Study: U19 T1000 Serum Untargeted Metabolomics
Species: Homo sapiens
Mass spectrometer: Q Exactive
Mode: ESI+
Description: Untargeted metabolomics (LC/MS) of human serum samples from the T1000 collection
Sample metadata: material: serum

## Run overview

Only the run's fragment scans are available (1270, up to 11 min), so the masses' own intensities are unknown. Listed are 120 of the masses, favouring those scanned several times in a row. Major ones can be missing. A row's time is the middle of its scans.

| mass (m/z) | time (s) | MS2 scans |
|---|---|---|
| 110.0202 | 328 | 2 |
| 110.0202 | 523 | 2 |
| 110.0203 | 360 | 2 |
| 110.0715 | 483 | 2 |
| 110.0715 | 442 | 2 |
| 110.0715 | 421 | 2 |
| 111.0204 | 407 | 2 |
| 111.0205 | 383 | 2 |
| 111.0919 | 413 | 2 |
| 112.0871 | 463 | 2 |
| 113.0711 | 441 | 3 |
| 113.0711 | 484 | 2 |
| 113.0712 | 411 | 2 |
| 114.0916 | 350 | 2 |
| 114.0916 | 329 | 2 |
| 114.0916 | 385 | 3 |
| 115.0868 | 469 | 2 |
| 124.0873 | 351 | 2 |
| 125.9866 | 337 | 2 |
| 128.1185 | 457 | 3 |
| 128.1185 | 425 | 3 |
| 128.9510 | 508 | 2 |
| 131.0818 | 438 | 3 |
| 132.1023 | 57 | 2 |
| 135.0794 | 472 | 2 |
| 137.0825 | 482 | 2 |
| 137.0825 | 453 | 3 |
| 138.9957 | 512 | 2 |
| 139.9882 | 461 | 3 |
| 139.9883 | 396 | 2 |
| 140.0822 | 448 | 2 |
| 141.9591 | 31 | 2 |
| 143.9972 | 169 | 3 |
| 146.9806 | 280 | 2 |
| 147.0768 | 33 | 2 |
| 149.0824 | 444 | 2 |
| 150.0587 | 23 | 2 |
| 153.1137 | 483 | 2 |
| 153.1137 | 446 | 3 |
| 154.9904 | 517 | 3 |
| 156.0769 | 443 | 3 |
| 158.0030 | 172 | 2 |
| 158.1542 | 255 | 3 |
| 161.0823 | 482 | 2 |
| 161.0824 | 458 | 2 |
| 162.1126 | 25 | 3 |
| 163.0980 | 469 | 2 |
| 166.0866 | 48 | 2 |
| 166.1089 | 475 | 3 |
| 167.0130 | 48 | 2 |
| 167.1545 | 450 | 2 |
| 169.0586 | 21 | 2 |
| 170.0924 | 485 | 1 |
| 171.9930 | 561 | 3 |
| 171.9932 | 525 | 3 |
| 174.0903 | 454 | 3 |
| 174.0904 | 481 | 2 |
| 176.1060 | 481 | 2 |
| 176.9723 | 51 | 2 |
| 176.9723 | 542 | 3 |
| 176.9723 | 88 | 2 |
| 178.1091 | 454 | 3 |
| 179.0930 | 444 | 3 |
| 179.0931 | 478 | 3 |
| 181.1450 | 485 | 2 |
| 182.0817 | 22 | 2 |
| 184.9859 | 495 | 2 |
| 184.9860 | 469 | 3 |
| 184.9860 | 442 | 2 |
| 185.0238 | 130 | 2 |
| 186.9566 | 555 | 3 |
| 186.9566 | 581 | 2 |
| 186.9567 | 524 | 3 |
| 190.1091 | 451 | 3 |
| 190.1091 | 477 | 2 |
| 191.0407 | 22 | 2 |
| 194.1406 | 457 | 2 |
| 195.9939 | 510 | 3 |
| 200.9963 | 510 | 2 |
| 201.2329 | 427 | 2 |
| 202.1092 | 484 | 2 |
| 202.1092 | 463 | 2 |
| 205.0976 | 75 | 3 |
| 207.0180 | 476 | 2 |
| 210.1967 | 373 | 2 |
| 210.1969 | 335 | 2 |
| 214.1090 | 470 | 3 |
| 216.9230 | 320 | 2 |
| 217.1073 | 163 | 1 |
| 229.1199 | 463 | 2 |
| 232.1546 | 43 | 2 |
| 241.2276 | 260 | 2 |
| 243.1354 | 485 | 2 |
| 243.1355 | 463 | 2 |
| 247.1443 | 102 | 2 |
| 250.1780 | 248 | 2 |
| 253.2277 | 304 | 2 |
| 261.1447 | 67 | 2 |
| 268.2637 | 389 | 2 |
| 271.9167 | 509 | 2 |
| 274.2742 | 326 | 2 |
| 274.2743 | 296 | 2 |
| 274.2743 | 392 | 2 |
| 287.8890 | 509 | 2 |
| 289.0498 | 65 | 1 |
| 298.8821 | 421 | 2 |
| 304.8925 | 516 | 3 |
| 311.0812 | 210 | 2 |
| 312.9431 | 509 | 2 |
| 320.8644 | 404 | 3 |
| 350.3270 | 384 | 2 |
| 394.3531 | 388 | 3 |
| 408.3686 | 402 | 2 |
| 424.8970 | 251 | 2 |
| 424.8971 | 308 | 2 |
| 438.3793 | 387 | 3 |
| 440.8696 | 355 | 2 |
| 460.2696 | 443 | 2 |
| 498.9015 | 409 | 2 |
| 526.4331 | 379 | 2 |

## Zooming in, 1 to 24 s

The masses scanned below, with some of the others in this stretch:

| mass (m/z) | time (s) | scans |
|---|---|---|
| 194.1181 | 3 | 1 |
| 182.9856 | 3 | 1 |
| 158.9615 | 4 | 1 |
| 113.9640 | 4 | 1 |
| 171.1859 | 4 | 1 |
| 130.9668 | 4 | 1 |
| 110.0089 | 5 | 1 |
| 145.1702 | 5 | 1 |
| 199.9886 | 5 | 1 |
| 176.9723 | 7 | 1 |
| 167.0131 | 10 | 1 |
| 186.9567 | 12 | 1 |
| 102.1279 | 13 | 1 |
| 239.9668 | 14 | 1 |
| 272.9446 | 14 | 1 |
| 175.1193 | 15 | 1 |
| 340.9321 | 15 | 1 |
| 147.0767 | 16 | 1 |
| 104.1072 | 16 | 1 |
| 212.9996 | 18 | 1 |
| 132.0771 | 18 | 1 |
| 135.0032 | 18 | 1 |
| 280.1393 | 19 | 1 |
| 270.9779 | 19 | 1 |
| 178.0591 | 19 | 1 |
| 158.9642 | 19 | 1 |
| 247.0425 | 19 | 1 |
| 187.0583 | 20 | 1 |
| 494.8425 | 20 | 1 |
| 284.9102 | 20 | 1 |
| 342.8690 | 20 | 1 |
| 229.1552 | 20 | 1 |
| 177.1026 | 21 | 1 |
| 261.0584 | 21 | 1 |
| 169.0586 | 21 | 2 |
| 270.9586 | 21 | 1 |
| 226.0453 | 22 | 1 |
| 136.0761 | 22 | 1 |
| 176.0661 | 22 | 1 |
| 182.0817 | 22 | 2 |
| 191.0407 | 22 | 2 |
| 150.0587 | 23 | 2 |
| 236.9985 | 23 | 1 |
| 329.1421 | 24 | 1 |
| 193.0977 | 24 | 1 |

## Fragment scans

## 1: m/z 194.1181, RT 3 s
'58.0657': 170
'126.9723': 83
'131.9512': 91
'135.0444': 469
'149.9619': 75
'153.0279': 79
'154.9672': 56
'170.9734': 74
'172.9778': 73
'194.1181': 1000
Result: C11H16NO2+; most likely C11H15NO2 as [M+H]+. No structure assigned.

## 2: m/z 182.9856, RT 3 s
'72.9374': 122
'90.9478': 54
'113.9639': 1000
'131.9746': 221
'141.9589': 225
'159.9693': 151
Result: Reads as inorganic or metal-containing ion. Confidence 0.80.

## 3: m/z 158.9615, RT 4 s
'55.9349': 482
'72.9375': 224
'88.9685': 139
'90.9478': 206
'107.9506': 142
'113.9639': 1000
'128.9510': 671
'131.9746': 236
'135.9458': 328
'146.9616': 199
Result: Reads as salt cluster ion. Confidence 0.80.

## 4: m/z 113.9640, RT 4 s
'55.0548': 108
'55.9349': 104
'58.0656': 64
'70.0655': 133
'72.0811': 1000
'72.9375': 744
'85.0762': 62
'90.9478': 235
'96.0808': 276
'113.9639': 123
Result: Reads as iron adduct ion (FeC2H4NO+). A better scan would help confirm this. Confidence 0.95.

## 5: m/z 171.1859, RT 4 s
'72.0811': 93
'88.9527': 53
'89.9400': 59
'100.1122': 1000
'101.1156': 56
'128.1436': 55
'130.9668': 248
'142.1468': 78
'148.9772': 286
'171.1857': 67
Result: C10H23N2+; most likely C10H22N2 as [M+H]+. No structure assigned. A better scan would help confirm this. Confidence 0.83.
Chance of each structure for C10H22N2 [M+H]+:
N,N,N',N'-tetraethylethene-1,2-diamine, CCN(C=CN(CC)CC)CC: 0.16
not listed: 0.84
Peaks:
72.0811 = C4H10N+ (C6H13N lost)
100.1122 = C6H14N+ (C4H9N lost)
128.1436 = C8H18N+ (C2H5N lost)
171.1857 = C10H23N2+ (precursor)

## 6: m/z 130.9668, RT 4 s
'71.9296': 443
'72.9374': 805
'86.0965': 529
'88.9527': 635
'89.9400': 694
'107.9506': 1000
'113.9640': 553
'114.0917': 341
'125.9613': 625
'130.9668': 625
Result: Reads as iron adduct ion (FeC2H5NO2+). Confidence 0.97.

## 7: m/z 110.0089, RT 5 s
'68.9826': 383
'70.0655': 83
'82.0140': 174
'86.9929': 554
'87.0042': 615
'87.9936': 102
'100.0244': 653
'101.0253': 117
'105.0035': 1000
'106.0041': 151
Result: Reads as magnesium adduct ion (MgC3H4NO2+). Confidence 0.96.

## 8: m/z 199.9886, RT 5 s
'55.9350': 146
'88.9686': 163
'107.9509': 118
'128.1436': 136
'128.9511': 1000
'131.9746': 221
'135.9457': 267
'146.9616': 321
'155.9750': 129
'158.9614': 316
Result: Reads as inorganic or metal-containing ion. Confidence 0.80.

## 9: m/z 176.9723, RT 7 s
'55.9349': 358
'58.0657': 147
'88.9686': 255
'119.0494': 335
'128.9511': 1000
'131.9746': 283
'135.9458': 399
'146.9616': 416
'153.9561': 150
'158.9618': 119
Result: Reads as inorganic or metal-containing ion. Confidence 0.80.

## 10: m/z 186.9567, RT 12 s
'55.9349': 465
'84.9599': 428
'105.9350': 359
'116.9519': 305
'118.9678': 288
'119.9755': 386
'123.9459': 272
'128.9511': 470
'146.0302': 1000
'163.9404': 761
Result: Reads as inorganic or metal-containing ion. Confidence 0.80.

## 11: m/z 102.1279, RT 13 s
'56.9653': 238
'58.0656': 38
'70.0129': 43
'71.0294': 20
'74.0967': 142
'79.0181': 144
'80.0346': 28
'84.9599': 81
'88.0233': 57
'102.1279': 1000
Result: C6H16N+; most likely C6H15N as [M+H]+. No structure assigned.

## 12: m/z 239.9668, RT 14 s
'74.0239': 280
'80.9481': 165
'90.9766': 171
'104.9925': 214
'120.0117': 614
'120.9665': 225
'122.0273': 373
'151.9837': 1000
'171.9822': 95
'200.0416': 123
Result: Reads as inorganic or metal-containing ion. A better scan would help confirm this. Confidence 0.78.

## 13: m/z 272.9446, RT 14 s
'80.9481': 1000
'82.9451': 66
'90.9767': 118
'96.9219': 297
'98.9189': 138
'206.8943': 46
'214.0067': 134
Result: Reads as inorganic or metal-containing ion. Confidence 0.80.

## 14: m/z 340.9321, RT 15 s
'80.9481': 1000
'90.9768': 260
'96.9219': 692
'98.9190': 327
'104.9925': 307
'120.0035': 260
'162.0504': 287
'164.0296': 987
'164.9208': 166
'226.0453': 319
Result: Reads as inorganic or metal-containing ion. A better scan would help confirm this. Confidence 0.78.

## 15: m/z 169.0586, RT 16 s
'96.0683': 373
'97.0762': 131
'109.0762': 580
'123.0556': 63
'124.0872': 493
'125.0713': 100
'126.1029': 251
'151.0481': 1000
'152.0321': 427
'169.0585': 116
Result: [M+Na]+ of C5H10N2O3: Glutamine, NC(=O)CCC(N)C(=O)O. Confidence 0.94.
Chance of each structure for C5H10N2O3 [M+Na]+:
Glutamine, NC(=O)CCC(N)C(=O)O: 0.94
not listed: 0.06
Peaks:
151.0481 = C5H8N2NaO2+ (H2O lost)
152.0321 = C5H7NNaO3+ (NH3 lost)
169.0585 = C5H10N2NaO3+ (precursor)

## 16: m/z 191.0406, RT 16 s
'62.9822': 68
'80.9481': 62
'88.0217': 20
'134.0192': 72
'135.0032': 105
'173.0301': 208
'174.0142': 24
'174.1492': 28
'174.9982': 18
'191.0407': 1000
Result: Comes out with scan 15, and together they fit one molecule, C5H10N2O3, as [M+Na]+ there and [M+2Na-H]+ here. Without that clue: Precursor loses NH3 to 174.0142, H2O to 173.0301.

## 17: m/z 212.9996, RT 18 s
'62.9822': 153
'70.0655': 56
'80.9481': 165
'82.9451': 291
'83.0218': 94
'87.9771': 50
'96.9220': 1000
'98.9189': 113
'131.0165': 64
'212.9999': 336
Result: Reads as inorganic or metal-containing ion. Confidence 0.80.

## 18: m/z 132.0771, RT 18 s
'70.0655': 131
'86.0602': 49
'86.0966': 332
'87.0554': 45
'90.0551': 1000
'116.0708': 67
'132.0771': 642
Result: [M+H]+ of C4H9N3O2, probably Creatine, CN(CC(=O)O)C(=N)N. Confidence 0.89. Likely class: Carboxylic acids and derivatives.
Chance of each structure for C4H9N3O2 [M+H]+:
Creatine, CN(CC(=O)O)C(=N)N: 0.89
not listed: 0.11
Peaks:
87.0554 = C3H7N2O+ (CH3NO lost)
90.0551 = C3H8NO2+ (CH2N2 lost)
132.0771 = C4H10N3O2+ (precursor)

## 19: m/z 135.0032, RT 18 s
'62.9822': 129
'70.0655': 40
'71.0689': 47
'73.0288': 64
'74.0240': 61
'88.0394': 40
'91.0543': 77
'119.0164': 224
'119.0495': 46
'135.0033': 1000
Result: Unknown.

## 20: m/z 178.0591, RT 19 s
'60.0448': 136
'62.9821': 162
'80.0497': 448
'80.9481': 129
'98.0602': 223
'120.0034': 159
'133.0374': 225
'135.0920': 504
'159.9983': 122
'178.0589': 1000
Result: Best ion formula, uncertain: C6H9N3NaO2+. A better scan would help confirm this.

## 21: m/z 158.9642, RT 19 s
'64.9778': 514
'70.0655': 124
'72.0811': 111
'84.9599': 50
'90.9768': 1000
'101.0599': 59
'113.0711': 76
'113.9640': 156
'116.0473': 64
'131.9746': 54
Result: Reads as salt cluster ion. A better scan would help confirm this. Confidence 0.78.

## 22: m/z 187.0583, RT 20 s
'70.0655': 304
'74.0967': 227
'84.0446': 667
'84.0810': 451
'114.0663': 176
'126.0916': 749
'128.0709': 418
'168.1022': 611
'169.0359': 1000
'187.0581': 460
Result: By mass alone: 114.0663 C4H8N3O+, 84.0446 C4H6NO+. Possible markers: 84.0446 (glutamate or glutamine fragment).

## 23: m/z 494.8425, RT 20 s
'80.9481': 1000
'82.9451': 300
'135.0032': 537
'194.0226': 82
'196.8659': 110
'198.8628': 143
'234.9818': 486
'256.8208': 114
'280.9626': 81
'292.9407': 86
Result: Reads as inorganic or metal-containing ion. Confidence 0.80.

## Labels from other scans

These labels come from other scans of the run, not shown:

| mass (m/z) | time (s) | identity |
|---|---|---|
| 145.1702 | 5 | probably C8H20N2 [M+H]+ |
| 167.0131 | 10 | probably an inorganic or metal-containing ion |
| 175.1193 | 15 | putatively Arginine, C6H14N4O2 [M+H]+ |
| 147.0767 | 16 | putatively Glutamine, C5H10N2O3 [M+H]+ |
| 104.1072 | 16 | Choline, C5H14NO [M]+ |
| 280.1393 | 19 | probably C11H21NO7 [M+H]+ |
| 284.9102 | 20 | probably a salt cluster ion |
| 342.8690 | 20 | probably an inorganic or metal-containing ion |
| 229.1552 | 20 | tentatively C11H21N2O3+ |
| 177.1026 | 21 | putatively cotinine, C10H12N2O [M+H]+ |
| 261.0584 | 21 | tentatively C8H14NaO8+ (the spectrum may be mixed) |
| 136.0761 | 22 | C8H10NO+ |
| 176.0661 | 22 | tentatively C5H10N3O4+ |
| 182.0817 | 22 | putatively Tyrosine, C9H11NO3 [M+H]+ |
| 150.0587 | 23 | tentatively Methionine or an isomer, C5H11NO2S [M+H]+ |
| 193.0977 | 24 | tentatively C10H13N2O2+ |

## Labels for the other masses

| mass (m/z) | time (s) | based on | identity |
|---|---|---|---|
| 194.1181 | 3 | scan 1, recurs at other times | probably C11H15NO2 [M+H]+ (perhaps background, or a peak's tail) |
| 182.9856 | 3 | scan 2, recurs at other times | probably an inorganic or metal-containing ion (perhaps background, or a peak's tail) |
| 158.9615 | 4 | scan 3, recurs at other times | probably a salt cluster ion (perhaps background, or a peak's tail) |
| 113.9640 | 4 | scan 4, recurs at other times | probably an iron adduct ion (perhaps background, or a peak's tail) |
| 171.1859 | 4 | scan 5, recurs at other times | probably C10H22N2 [M+H]+ (perhaps background, or a peak's tail) |
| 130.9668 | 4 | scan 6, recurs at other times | probably an iron adduct ion (perhaps background, or a peak's tail) |
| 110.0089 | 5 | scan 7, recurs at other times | probably a magnesium adduct ion (perhaps background, or a peak's tail) |
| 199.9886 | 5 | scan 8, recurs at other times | probably an inorganic or metal-containing ion (perhaps background, or a peak's tail) |
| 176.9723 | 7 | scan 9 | probably an inorganic or metal-containing ion |
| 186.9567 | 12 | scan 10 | probably an inorganic or metal-containing ion |
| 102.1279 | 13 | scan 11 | probably C6H15N [M+H]+ |
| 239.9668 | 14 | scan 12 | probably an inorganic or metal-containing ion |
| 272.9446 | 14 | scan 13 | probably an inorganic or metal-containing ion |
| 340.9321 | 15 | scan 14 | probably an inorganic or metal-containing ion |
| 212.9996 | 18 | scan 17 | probably an inorganic or metal-containing ion |
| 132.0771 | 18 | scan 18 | likely Creatine, C4H9N3O2 [M+H]+ |
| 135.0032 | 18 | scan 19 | unknown |
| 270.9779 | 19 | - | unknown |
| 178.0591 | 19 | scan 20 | tentatively C6H9N3NaO2+ |
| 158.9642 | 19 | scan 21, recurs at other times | probably a salt cluster ion (perhaps background, or a peak's tail) |
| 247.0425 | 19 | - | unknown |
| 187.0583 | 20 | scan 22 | unknown |
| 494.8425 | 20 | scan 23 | probably an inorganic or metal-containing ion |
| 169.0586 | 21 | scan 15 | Glutamine, C5H10N2O3 [M+Na]+ |
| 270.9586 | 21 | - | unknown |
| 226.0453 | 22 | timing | probably [M+2Na-H]+ of the molecule that gives 182.0817 (putatively Tyrosine) |
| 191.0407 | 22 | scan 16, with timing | probably [M+2Na-H]+ of the molecule that gives 169.0586 (Glutamine) |
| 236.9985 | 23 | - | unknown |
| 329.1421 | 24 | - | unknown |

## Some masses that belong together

- At 21 s, 2 masses probably come from one molecule, Glutamine (C5H10N2O3): 169.0586 [M+Na]+ and 191.0407 [M+2Na-H]+.
- At 22 s, 2 masses probably come from one molecule, putatively Tyrosine (C9H11NO3): 182.0817 [M+H]+ and 226.0453 [M+2Na-H]+.